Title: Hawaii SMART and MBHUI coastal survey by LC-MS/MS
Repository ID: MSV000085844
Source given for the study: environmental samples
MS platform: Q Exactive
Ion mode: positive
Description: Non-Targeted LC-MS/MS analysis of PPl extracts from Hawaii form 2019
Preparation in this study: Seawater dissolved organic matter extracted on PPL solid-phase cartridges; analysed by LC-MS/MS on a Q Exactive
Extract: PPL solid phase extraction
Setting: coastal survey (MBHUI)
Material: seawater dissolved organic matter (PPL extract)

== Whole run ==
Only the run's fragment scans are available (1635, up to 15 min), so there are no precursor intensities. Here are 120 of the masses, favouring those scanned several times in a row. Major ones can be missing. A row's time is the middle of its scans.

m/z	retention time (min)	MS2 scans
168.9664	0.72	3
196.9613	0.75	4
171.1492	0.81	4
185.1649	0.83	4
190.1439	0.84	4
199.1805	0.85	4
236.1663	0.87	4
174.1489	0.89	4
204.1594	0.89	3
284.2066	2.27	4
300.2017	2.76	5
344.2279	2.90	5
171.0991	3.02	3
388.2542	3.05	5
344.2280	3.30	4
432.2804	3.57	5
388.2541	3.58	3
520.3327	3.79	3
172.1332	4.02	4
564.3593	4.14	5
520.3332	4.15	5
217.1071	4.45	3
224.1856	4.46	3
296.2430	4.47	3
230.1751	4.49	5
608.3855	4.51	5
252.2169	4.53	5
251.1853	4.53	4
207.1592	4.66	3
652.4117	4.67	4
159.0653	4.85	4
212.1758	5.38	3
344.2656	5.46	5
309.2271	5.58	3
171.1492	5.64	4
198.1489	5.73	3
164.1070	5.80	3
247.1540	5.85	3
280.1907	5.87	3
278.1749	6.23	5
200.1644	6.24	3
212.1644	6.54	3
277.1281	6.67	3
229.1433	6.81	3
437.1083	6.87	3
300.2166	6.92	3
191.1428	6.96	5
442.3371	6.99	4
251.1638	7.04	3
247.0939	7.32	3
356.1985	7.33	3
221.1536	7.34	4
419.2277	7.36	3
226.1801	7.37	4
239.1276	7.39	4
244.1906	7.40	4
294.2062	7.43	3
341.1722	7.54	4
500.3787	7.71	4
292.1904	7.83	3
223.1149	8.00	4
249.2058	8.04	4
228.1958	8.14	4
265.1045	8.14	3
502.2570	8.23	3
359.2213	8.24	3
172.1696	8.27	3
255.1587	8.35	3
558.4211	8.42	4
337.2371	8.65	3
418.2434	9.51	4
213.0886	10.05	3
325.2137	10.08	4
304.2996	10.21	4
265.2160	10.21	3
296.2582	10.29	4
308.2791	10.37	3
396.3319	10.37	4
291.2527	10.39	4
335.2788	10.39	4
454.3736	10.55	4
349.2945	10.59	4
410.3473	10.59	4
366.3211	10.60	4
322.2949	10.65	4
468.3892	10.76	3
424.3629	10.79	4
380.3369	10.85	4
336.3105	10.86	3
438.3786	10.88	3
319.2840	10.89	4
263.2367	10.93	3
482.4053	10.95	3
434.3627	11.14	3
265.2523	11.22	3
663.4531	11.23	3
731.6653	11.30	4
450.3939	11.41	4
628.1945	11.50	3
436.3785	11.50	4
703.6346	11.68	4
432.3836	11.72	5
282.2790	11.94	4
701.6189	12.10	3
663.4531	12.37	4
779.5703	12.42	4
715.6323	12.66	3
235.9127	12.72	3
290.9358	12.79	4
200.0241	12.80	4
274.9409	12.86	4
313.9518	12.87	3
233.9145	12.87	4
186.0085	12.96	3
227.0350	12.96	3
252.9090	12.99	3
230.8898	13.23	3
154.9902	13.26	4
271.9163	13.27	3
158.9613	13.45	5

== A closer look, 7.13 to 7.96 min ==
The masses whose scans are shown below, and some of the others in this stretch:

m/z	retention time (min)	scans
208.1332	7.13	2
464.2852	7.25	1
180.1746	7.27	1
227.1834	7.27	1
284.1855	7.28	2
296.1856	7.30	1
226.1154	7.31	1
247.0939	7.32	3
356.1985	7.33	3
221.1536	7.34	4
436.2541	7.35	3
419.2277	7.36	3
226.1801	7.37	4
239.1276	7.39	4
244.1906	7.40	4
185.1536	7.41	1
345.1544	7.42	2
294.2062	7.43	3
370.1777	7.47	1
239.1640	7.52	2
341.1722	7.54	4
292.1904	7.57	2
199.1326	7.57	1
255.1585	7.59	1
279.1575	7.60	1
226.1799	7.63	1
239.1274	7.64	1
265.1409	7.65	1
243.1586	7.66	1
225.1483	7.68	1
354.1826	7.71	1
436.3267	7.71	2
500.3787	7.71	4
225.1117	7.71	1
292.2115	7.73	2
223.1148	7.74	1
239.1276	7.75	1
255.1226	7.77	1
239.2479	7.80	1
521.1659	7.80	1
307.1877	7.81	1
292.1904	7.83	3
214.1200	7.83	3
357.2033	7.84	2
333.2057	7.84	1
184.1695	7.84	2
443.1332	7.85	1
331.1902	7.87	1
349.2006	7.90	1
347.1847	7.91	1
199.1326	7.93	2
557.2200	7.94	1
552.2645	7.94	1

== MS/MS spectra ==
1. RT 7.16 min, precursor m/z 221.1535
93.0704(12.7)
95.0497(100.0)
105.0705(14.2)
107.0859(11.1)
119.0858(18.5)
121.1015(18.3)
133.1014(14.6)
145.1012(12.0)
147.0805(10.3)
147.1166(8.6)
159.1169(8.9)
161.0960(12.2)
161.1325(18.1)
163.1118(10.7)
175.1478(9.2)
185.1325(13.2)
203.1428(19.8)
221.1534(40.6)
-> The ion is C14H21O2+.
Fragment ions:
  93.0704: C7H9+
  95.0497: C6H7O+
  105.0705: C8H9+
  107.0859: C8H11+
  119.0858: C9H11+
  121.1015: C9H13+
  133.1014: C10H13+ (C4H8O2 lost)
  145.1012: C11H13+ (C3H8O2 lost)
  147.0805: C10H11O+ (C4H10O lost)
  147.1166: C11H15+ (C3H6O2 lost)
  159.1169: C12H15+ (C2H6O2 lost)
  161.0960: C11H13O+ (C3H8O lost)
  161.1325: C12H17+ (C2H4O2 lost)
  163.1118: C11H15O+ (C3H6O lost)
  175.1478: C13H19+ (CH2O2 lost)
  185.1325: C14H17+ (2 H2O lost)
  203.1428: C14H19O+ (H2O lost)
  221.1534: C14H21O2+ (precursor)

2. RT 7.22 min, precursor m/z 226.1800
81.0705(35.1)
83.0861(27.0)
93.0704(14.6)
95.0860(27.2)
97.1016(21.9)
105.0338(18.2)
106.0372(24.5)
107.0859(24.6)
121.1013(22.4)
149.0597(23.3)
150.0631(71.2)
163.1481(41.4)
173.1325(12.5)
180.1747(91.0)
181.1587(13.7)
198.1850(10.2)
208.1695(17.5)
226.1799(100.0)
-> The ion is C13H24NO2+.
Fragment ions:
  81.0705: C6H9+
  83.0861: C6H11+
  93.0704: C7H9+
  95.0860: C7H11+
  97.1016: C7H13+
  105.0338: C7H5O+
  107.0859: C8H11+
  121.1013: C9H13+
  163.1481: C12H19+ (CH5NO2 lost)
  173.1325: C13H17+ (2 H2O + NH3 lost)
  180.1747: C12H22N+ (CH2O2 lost)
  181.1587: C12H21O+ (CH3NO lost)
  198.1850: C12H24NO+ (CO lost)
  208.1695: C13H22NO+ (H2O lost)
  226.1799: C13H24NO2+ (precursor)

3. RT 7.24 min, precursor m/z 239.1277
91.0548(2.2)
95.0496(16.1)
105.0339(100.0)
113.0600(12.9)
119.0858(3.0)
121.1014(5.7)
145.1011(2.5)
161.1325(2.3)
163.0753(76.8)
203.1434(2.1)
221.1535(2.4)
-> Likely formula C13H18O4 ([M+H]+, ion C13H19O4+). Likely class: Benzene and substituted derivatives.
Fragment ions:
  95.0496: C6H7O+
  105.0339: C7H5O+
  113.0600: C6H9O2+
  121.1014: C9H13+
  163.0753: C10H11O2+ (C3H8O2 lost)

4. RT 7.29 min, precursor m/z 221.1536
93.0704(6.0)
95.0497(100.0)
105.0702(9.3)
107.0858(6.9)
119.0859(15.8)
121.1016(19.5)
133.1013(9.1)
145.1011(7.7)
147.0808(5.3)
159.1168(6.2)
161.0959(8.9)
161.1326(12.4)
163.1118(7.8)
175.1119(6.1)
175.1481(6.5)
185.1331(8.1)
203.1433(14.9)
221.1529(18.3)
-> The ion is C14H21O2+.
Fragment ions:
  93.0704: C7H9+
  95.0497: C6H7O+
  105.0702: C8H9+
  107.0858: C8H11+
  119.0859: C9H11+
  121.1016: C9H13+
  133.1013: C10H13+ (C4H8O2 lost)
  145.1011: C11H13+ (C3H8O2 lost)
  147.0808: C10H11O+ (C4H10O lost)
  159.1168: C12H15+ (C2H6O2 lost)
  161.0959: C11H13O+ (C3H8O lost)
  161.1326: C12H17+ (C2H4O2 lost)
  163.1118: C11H15O+ (C3H6O lost)
  175.1119: C12H15O+ (C2H6O lost)
  175.1481: C13H19+ (CH2O2 lost)
  185.1331: C14H17+ (2 H2O lost)
  203.1433: C14H19O+ (H2O lost)
  221.1529: C14H21O2+ (precursor)

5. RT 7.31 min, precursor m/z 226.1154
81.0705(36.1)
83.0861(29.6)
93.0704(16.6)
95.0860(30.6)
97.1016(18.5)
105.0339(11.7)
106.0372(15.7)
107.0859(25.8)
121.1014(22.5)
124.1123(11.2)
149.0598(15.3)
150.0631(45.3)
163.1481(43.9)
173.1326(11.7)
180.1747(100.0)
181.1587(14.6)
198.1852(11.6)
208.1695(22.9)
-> Ion formula probably C12H17O4+. The selected precursor is its M+1 isotope peak.

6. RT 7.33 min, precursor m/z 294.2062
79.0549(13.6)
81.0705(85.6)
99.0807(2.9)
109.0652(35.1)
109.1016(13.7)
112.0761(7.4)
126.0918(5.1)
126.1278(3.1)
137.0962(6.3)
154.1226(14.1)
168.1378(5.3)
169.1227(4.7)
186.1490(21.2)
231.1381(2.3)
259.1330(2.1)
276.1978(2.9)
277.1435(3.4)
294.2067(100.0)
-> The ion is C17H28NO3+.
Fragment ions:
  79.0549: C6H7+
  81.0705: C6H9+
  109.0652: C7H9O+
  109.1016: C8H13+
  112.0761: C6H10NO+
  126.0918: C7H12NO+
  137.0962: C9H13O+
  154.1226: C9H16NO+
  168.1378: C10H18NO+
  169.1227: C10H17O2+
  186.1490: C10H20NO2+
  294.2067: C17H28NO3+ (precursor)

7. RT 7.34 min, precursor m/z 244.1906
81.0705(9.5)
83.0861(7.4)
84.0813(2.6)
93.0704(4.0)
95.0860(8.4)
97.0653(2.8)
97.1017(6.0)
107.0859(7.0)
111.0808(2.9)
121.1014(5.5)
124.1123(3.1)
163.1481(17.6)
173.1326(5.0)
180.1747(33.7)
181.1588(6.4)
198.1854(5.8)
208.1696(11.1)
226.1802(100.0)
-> Likely formula C13H25NO3 ([M+H]+, ion C13H26NO3+).
Candidates for C13H25NO3 [M+H]+, with the chance of each:
  0.21 13-amino-13-oxotridecanoic acid, NC(=O)CCCCCCCCCCCC(=O)O (in silico)
  0.79 none of these
Fragment ions:
  81.0705: C6H9+
  83.0861: C6H11+
  95.0860: C7H11+
  97.1017: C7H13+
  107.0859: C8H11+
  121.1014: C9H13+
  163.1481: C12H19+
  173.1326: C13H17+
  180.1747: C12H22N+ (CH2O2 + H2O lost)
  181.1588: C12H21O+ (CH5NO2 lost)
  198.1854: C12H24NO+ (CH2O2 lost)
  208.1696: C13H22NO+ (2 H2O lost)
  226.1802: C13H24NO2+ (H2O lost)

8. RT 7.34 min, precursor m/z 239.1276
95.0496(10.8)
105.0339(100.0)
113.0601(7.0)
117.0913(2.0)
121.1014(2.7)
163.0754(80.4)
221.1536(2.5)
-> Likely formula C13H18O4 ([M+H]+, ion C13H19O4+).
Fragment ions:
  95.0496: C6H7O+
  105.0339: C7H5O+
  113.0601: C6H9O2+
  163.0754: C10H11O2+ (C3H8O2 lost)

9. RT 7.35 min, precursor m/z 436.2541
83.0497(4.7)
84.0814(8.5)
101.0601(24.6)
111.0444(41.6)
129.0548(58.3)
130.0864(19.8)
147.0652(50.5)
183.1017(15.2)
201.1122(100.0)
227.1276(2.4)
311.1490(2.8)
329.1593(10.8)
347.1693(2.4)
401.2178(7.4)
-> Likely (AA-BD)2 linear, O=C(O)CCCCC(=O)OCCCCOC(=O)CCCCC(=O)OCCCCO (C20H34O9, [M+NH4]+). Likely class: Hydroxy acids and derivatives.
Candidates for C20H34O9 [M+NH4]+, with the chance of each:
  0.82 (AA-BD)2 linear, O=C(O)CCCCC(=O)OCCCCOC(=O)CCCCC(=O)OCCCCO
  0.18 none of these
Fragment ions:
  83.0497: C5H7O+
  101.0601: C5H9O2+ (*CCCCC(=O)O)
  111.0444: C6H7O2+
  129.0548: C6H9O3+
  147.0652: C6H11O4+ (*OC(=O)CCCCC(=O)O)
  183.1017: C10H15O3+
  201.1122: C10H17O4+
  401.2178: C20H33O8+ (H2O + NH3 lost)

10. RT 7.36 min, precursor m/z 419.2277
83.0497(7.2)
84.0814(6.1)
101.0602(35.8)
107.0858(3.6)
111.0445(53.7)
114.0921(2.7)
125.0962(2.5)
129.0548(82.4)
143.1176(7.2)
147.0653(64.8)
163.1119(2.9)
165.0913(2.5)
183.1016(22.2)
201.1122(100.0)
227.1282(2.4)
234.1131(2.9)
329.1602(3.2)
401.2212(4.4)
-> Comes out with scan 9, and together they fit one molecule, C20H34O9, as [M+NH4]+ there and [M+H]+ here. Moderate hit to (AA-BD)2 linear, C(CCOC(=O)CCCCC(=O)OCCCCO)COC(=O)CCCCC(=O)O; C20H34O9 as [M+H]+. The formula is firmer than the structure.
Fragment ions:
  83.0497: C5H7O+
  101.0602: C5H9O2+
  111.0445: C6H7O2+
  129.0548: C6H9O3+
  147.0653: C6H11O4+
  183.1016: C10H15O3+
  201.1122: C10H17O4+
  329.1602: C16H25O7+ (C4H10O2 lost)

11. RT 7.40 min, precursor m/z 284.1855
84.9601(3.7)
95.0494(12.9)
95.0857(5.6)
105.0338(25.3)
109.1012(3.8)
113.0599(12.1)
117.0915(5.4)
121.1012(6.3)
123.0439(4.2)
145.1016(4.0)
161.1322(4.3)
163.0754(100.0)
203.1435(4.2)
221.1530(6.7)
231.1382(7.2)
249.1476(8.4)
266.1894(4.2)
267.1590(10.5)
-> Likely formula C15H22O4 ([M+NH4]+, ion C15H26NO4+).

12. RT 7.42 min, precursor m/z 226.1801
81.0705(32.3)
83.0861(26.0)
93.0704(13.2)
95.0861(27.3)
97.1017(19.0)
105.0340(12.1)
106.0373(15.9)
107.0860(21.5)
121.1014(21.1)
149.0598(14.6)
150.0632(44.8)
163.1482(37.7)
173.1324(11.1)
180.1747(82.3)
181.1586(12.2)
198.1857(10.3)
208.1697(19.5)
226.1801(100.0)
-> Appears at about the same time as scan 7, and the two masses fit one molecule, C13H25NO3, as [M+H]+ there and [M+H-H2O]+ here. That would make the ion C13H24NO2+.
Fragment ions:
  81.0705: C6H9+
  83.0861: C6H11+
  93.0704: C7H9+
  95.0861: C7H11+
  97.1017: C7H13+
  105.0340: C7H5O+
  107.0860: C8H11+
  121.1014: C9H13+
  163.1482: C12H19+ (CH5NO2 lost)
  173.1324: C13H17+ (2 H2O + NH3 lost)
  180.1747: C12H22N+ (CH2O2 lost)
  181.1586: C12H21O+ (CH3NO lost)
  198.1857: C12H24NO+ (CO lost)
  208.1697: C13H22NO+ (H2O lost)
  226.1801: C13H24NO2+ (precursor)

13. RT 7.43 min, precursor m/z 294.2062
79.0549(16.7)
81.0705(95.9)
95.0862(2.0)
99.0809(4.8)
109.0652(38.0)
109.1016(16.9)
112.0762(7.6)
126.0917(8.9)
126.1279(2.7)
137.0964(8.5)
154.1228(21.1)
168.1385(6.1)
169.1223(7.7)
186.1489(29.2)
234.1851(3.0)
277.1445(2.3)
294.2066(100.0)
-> The ion is C17H28NO3+.
Fragment ions:
  79.0549: C6H7+
  81.0705: C6H9+
  99.0809: C6H11O+
  109.0652: C7H9O+
  109.1016: C8H13+
  112.0762: C6H10NO+
  126.0917: C7H12NO+
  137.0964: C9H13O+
  154.1228: C9H16NO+
  168.1385: C10H18NO+
  169.1223: C10H17O2+
  186.1489: C10H20NO2+
  294.2066: C17H28NO3+ (precursor)

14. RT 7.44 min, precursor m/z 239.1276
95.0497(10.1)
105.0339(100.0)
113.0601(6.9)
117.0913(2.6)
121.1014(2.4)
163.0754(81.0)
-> Likely formula C13H18O4 ([M+H]+, ion C13H19O4+). Likely class: Benzene and substituted derivatives.
Fragment ions:
  95.0497: C6H7O+
  105.0339: C7H5O+
  113.0601: C6H9O2+
  163.0754: C10H11O2+ (C3H8O2 lost)

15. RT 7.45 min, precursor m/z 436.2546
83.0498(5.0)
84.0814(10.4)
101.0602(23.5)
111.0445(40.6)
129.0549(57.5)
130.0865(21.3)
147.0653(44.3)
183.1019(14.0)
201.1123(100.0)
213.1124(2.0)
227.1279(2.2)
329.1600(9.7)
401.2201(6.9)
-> The ion is C20H38NO9+. Likely class: Hydroxy acids and derivatives.
Fragment ions:
  83.0498: C5H7O+
  101.0602: C5H9O2+
  111.0445: C6H7O2+
  129.0549: C6H9O3+
  147.0653: C6H11O4+
  183.1019: C10H15O3+
  201.1123: C10H17O4+

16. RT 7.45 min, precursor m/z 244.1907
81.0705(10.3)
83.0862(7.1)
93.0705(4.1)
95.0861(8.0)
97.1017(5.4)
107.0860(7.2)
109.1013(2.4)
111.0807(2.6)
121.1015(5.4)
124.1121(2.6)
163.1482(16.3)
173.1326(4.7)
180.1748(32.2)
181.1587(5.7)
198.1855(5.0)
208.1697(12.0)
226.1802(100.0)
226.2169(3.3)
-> Likely formula C13H25NO3 ([M+H]+, ion C13H26NO3+). Likely class: Fatty Acyls.
Candidates for C13H25NO3 [M+H]+, with the chance of each:
  0.21 13-amino-13-oxotridecanoic acid, NC(=O)CCCCCCCCCCCC(=O)O (in silico)
  0.79 none of these
Fragment ions:
  81.0705: C6H9+
  83.0862: C6H11+
  93.0705: C7H9+
  95.0861: C7H11+
  97.1017: C7H13+
  107.0860: C8H11+
  121.1015: C9H13+
  163.1482: C12H19+
  173.1326: C13H17+
  180.1748: C12H22N+ (CH2O2 + H2O lost)
  181.1587: C12H21O+ (CH5NO2 lost)
  198.1855: C12H24NO+ (CH2O2 lost)
  208.1697: C13H22NO+ (2 H2O lost)
  226.1802: C13H24NO2+ (H2O lost)

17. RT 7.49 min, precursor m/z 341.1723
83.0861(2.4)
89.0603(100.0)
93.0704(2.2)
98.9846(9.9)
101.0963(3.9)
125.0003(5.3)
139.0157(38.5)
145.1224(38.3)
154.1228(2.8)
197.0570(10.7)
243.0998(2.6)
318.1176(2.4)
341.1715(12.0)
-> Ion formula probably C14H30O7P+.
Fragment ions:
  89.0603: C4H9O2+
  98.9846: H4O4P+
  125.0003: C2H6O4P+
  139.0157: C3H8O4P+
  145.1224: C8H17O2+
  197.0570: C6H14O5P+
  341.1715: C14H30O7P+ (precursor)

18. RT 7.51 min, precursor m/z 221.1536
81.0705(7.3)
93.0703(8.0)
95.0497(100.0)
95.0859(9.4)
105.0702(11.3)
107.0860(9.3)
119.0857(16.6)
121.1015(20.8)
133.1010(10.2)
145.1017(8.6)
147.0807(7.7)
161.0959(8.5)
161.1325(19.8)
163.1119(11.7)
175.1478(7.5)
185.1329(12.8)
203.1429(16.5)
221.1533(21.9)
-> The ion is C14H21O2+.
Fragment ions:
  81.0705: C6H9+
  93.0703: C7H9+
  95.0497: C6H7O+
  95.0859: C7H11+
  105.0702: C8H9+
  107.0860: C8H11+
  119.0857: C9H11+
  121.1015: C9H13+
  133.1010: C10H13+ (C4H8O2 lost)
  145.1017: C11H13+ (C3H8O2 lost)
  147.0807: C10H11O+ (C4H10O lost)
  161.0959: C11H13O+ (C3H8O lost)
  161.1325: C12H17+ (C2H4O2 lost)
  163.1119: C11H15O+ (C3H6O lost)
  175.1478: C13H19+ (CH2O2 lost)
  185.1329: C14H17+ (2 H2O lost)
  203.1429: C14H19O+ (H2O lost)
  221.1533: C14H21O2+ (precursor)

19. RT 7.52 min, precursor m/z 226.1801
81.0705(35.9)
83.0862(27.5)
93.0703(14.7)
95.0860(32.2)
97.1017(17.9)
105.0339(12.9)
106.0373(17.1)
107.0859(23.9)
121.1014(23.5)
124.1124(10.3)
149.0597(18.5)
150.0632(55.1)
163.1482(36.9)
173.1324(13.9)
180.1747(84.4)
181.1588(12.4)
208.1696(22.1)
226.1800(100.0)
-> Comes out with scan 7, and together they fit one molecule, C13H25NO3, as [M+H]+ there and [M+H-H2O]+ here. The ion is then C13H24NO2+.
Fragment ions:
  81.0705: C6H9+
  83.0862: C6H11+
  93.0703: C7H9+
  95.0860: C7H11+
  97.1017: C7H13+
  105.0339: C7H5O+
  107.0859: C8H11+
  121.1014: C9H13+
  124.1124: C8H14N+
  163.1482: C12H19+ (CH5NO2 lost)
  173.1324: C13H17+ (2 H2O + NH3 lost)
  180.1747: C12H22N+ (CH2O2 lost)
  181.1588: C12H21O+ (CH3NO lost)
  208.1696: C13H22NO+ (H2O lost)
  226.1800: C13H24NO2+ (precursor)

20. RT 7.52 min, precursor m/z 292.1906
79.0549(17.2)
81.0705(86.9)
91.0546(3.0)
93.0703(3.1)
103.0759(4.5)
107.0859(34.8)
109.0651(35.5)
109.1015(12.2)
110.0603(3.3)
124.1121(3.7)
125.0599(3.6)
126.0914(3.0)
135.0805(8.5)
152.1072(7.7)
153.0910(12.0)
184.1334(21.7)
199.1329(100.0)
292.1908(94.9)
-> The ion is C17H26NO3+.
Fragment ions:
  79.0549: C6H7+
  81.0705: C6H9+
  103.0759: C5H11O2+
  107.0859: C8H11+
  109.0651: C7H9O+
  109.1015: C8H13+
  135.0805: C9H11O+
  152.1072: C9H14NO+
  153.0910: C9H13O2+
  184.1334: C10H18NO2+
  199.1329: C11H19O3+ (C6H7N lost)
  292.1908: C17H26NO3+ (precursor)

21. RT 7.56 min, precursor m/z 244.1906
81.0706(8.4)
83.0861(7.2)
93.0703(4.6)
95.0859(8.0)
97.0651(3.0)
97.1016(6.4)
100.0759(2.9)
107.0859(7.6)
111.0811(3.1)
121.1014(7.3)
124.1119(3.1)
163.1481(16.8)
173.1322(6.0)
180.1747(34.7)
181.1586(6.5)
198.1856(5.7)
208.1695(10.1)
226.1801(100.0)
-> Likely formula C13H25NO3 ([M+H]+, ion C13H26NO3+).
Candidates for C13H25NO3 [M+H]+, with the chance of each:
  0.21 13-amino-13-oxotridecanoic acid, NC(=O)CCCCCCCCCCCC(=O)O (in silico)
  0.79 none of these
Fragment ions:
  81.0706: C6H9+
  83.0861: C6H11+
  93.0703: C7H9+
  95.0859: C7H11+
  97.1016: C7H13+
  107.0859: C8H11+
  121.1014: C9H13+
  163.1481: C12H19+
  173.1322: C13H17+
  180.1747: C12H22N+ (CH2O2 + H2O lost)
  181.1586: C12H21O+ (CH5NO2 lost)
  198.1856: C12H24NO+ (CH2O2 lost)
  208.1695: C13H22NO+ (2 H2O lost)
  226.1801: C13H24NO2+ (H2O lost)

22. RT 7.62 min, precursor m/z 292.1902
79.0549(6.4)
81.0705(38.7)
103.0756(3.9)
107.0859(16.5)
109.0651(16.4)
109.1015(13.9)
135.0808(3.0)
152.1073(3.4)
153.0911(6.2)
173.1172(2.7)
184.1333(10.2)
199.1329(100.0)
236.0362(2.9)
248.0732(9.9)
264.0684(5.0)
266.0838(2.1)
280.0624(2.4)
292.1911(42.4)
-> The ion is C17H26NO3+.
Fragment ions:
  79.0549: C6H7+
  81.0705: C6H9+
  107.0859: C8H11+
  109.0651: C7H9O+
  109.1015: C8H13+
  153.0911: C9H13O2+
  184.1333: C10H18NO2+
  199.1329: C11H19O3+ (C6H7N lost)
  292.1911: C17H26NO3+ (precursor)

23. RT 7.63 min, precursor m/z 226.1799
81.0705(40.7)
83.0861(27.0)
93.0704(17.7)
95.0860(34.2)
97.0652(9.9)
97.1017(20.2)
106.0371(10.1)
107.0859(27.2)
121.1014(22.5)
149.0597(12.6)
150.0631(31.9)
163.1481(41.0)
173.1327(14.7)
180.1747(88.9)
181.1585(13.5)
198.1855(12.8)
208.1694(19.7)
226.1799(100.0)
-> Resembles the [M+H-H2O]+ spectrum of Brassylic acid (O=C(O)CCCCCCCCCCCC(=O)O, m/z 227.1642); the precursor differs by +HN -O. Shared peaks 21, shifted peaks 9. That gives C13H24NO2+. Treat the relationship as a lead only.
Fragment ions:
  81.0705: C6H9+
  83.0861: C6H11+
  93.0704: C7H9+
  95.0860: C7H11+
  97.0652: C6H9O+
  97.1017: C7H13+
  107.0859: C8H11+
  121.1014: C9H13+
  163.1481: C12H19+ (CH5NO2 lost)
  173.1327: C13H17+ (2 H2O + NH3 lost)
  180.1747: C12H22N+ (CH2O2 lost)
  181.1585: C12H21O+ (CH3NO lost)
  208.1694: C13H22NO+ (H2O lost)
  226.1799: C13H24NO2+ (precursor)

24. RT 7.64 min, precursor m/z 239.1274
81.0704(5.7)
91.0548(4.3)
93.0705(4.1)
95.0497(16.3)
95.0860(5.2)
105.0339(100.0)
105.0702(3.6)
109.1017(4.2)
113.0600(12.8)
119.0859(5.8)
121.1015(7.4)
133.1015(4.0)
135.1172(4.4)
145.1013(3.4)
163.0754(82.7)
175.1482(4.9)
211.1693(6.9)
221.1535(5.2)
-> Likely formula C13H18O4 ([M+H]+, ion C13H19O4+). Likely class: Benzene and substituted derivatives.
Fragment ions:
  81.0704: C6H9+
  91.0548: C7H7+
  93.0705: C7H9+
  95.0497: C6H7O+
  95.0860: C7H11+
  105.0339: C7H5O+
  109.1017: C8H13+
  113.0600: C6H9O2+
  119.0859: C9H11+
  121.1015: C9H13+
  133.1015: C10H13+
  135.1172: C10H15+
  163.0754: C10H11O2+ (C3H8O2 lost)

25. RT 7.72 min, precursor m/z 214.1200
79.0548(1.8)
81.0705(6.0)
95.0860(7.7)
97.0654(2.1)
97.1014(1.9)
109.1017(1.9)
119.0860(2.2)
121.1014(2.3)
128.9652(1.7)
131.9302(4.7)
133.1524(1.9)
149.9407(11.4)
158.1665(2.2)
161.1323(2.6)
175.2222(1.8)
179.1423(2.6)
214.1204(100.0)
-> The ion is C12H17NNaO+. Likely class: Benzene and substituted derivatives. This ion alone may not settle the call.
Fragment ions:
  79.0548: C6H7+
  81.0705: C6H9+
  95.0860: C7H11+
  97.0654: C6H9O+
  97.1014: C7H13+
  109.1017: C8H13+
  119.0860: C9H11+ (C3H6NNaO lost)
  121.1014: C9H13+ (C3H4NNaO lost)
  161.1323: C12H17+ (NNaO lost)
  214.1204: C12H17NNaO+ (precursor)

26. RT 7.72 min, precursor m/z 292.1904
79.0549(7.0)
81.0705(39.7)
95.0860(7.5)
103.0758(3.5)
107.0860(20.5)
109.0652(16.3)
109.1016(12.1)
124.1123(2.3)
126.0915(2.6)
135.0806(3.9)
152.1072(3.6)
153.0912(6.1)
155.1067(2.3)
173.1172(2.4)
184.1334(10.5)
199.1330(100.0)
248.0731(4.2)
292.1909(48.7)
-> The ion is C17H26NO3+.
Fragment ions:
  79.0549: C6H7+
  81.0705: C6H9+
  95.0860: C7H11+
  107.0860: C8H11+
  109.0652: C7H9O+
  109.1016: C8H13+
  153.0912: C9H13O2+
  184.1334: C10H18NO2+
  199.1330: C11H19O3+ (C6H7N lost)
  292.1909: C17H26NO3+ (precursor)

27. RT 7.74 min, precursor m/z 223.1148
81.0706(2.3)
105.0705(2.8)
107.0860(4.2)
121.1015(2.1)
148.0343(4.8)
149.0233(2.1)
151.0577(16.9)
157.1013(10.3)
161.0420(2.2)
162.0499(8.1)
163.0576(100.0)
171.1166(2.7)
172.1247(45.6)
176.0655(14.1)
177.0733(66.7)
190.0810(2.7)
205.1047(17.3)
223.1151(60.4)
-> The ion is C13H19OS+. Likely class: Thiophenols.
Fragment ions:
  107.0860: C8H11+
  151.0577: C9H11S+ (C4H8O lost)
  157.1013: C12H13+
  163.0576: C10H11S+ (C3H8O lost)
  172.1247: C13H16+•
  176.0655: C11H12S+•
  177.0733: C11H13S+ (C2H6O lost)
  205.1047: C13H17S+ (H2O lost)
  223.1151: C13H19OS+ (precursor)

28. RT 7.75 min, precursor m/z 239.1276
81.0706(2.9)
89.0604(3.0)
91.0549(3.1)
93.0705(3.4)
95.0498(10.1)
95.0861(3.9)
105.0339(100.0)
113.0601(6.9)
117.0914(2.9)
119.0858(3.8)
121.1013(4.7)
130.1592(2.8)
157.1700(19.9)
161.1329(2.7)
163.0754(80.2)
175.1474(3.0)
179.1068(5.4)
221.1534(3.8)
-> Likely formula C13H18O4 ([M+H]+, ion C13H19O4+).
Fragment ions:
  95.0498: C6H7O+
  105.0339: C7H5O+
  113.0601: C6H9O2+
  121.1013: C9H13+
  163.0754: C10H11O2+ (C3H8O2 lost)
  179.1068: C11H15O2+ (C2H4O2 lost)

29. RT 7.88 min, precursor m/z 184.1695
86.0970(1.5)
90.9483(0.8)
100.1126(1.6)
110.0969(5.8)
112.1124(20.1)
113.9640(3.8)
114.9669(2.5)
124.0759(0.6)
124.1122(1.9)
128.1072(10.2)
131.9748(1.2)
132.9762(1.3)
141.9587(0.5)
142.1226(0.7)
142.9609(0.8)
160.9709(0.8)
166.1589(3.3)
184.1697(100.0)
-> The ion is C11H22NO+.
Fragment ions:
  86.0970: C5H12N+ (C6H10O lost)
  100.1126: C6H14N+ (C5H8O lost)
  110.0969: C7H12N+ (C4H10O lost)
  112.1124: C7H14N+ (C4H8O lost)
  124.1122: C8H14N+ (C3H8O lost)
  128.1072: C7H14NO+ (C4H8 lost)
  166.1589: C11H20N+ (H2O lost)
  184.1697: C11H22NO+ (precursor)

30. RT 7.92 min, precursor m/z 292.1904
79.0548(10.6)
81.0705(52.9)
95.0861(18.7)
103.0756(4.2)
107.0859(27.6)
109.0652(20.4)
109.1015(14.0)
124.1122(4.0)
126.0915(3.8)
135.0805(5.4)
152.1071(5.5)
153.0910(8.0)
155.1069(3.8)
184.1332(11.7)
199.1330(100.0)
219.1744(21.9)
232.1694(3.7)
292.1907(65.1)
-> The ion is C17H26NO3+.
Fragment ions:
  79.0548: C6H7+
  81.0705: C6H9+
  95.0861: C7H11+
  103.0756: C5H11O2+
  107.0859: C8H11+
  109.0652: C7H9O+
  109.1015: C8H13+
  124.1122: C8H14N+
  135.0805: C9H11O+
  152.1071: C9H14NO+
  153.0910: C9H13O2+
  184.1332: C10H18NO2+
  199.1330: C11H19O3+ (C6H7N lost)
  219.1744: C15H23O+ (C2H3NO2 lost)
  292.1907: C17H26NO3+ (precursor)

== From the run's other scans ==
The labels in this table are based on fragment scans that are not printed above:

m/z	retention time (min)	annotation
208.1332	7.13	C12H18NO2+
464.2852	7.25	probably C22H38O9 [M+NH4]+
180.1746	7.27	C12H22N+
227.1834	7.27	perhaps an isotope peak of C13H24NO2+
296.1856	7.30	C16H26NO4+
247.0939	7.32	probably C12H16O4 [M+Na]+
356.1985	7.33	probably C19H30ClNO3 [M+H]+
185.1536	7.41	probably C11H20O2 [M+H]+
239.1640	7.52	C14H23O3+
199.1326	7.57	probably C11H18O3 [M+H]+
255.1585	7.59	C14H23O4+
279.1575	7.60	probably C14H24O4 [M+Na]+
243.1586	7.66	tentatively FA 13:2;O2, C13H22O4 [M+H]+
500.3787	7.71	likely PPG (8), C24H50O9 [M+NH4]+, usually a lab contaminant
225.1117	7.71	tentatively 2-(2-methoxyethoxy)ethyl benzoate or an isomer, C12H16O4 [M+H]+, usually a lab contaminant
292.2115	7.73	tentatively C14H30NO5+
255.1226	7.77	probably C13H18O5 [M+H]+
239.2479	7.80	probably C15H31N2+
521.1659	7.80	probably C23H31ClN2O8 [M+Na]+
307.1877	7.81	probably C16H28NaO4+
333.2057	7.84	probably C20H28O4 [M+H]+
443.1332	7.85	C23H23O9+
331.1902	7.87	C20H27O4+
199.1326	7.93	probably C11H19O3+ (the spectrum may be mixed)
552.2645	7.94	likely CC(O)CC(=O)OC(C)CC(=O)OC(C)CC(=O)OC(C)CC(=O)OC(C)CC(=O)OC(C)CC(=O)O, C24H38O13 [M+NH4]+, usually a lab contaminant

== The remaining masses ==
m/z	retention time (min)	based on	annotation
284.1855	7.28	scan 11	probably C15H22O4 [M+NH4]+
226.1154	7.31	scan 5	perhaps an isotope peak of C12H17O4+
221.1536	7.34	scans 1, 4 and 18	C14H21O2+
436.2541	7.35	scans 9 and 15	likely (AA-BD)2 linear, C20H34O9 [M+NH4]+, usually a lab contaminant
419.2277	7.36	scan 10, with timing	probably [M+H]+ of the molecule that gives 436.2541 (likely (AA-BD)2 linear), usually a lab contaminant
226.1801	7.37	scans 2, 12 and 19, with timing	probably [M+H-H2O]+ of the molecule that gives 244.1906 (C13H25NO3)
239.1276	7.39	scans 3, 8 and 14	probably C13H18O4 [M+H]+
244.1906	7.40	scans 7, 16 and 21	probably C13H25NO3 [M+H]+
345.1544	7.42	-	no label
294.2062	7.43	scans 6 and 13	C17H28NO3+
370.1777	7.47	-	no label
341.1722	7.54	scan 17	tentatively C14H30O7P+
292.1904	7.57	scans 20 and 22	C17H26NO3+
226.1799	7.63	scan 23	C13H24NO2+
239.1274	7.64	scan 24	probably C13H18O4 [M+H]+
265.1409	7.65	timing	probably [M+Na]+ of the molecule that gives 243.1586 (tentatively FA 13:2;O2)
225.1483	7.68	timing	probably [M+H-H2O]+ of the molecule that gives 243.1586 (tentatively FA 13:2;O2)
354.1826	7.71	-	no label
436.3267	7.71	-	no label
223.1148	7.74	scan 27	C13H19OS+
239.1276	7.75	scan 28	probably C13H18O4 [M+H]+
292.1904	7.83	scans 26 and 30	C17H26NO3+
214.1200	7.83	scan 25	probably C12H17NNaO+
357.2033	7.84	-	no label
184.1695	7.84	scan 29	C11H22NO+
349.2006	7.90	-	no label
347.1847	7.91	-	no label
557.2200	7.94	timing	probably [M+Na]+ of the molecule that gives 552.2645 (C24H38O13), usually a lab contaminant

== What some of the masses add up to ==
- At 7.35 min, 2 masses probably come from one molecule, likely (AA-BD)2 linear (C20H34O9), usually a lab contaminant: 436.2541 [M+NH4]+ and 419.2277 [M+H]+.
- At 7.40 min, 2 masses probably come from one molecule, C13H25NO3: 244.1906 [M+H]+ and 226.1801 [M+H-H2O]+.
- At 7.66 min, 3 masses probably come from one molecule, tentatively FA 13:2;O2 (C13H22O4): 243.1586 [M+H]+, 265.1409 [M+Na]+ and 225.1483 [M+H-H2O]+.
- At 7.94 min, 2 masses probably come from one molecule, likely CC(O)CC(=O)OC(C)CC(=O)OC(C)CC(=O)OC(C)CC(=O)OC(C)CC(=O)OC(C)CC(=O)O (C24H38O13), usually a lab contaminant: 552.2645 [M+NH4]+ and 557.2200 [M+Na]+.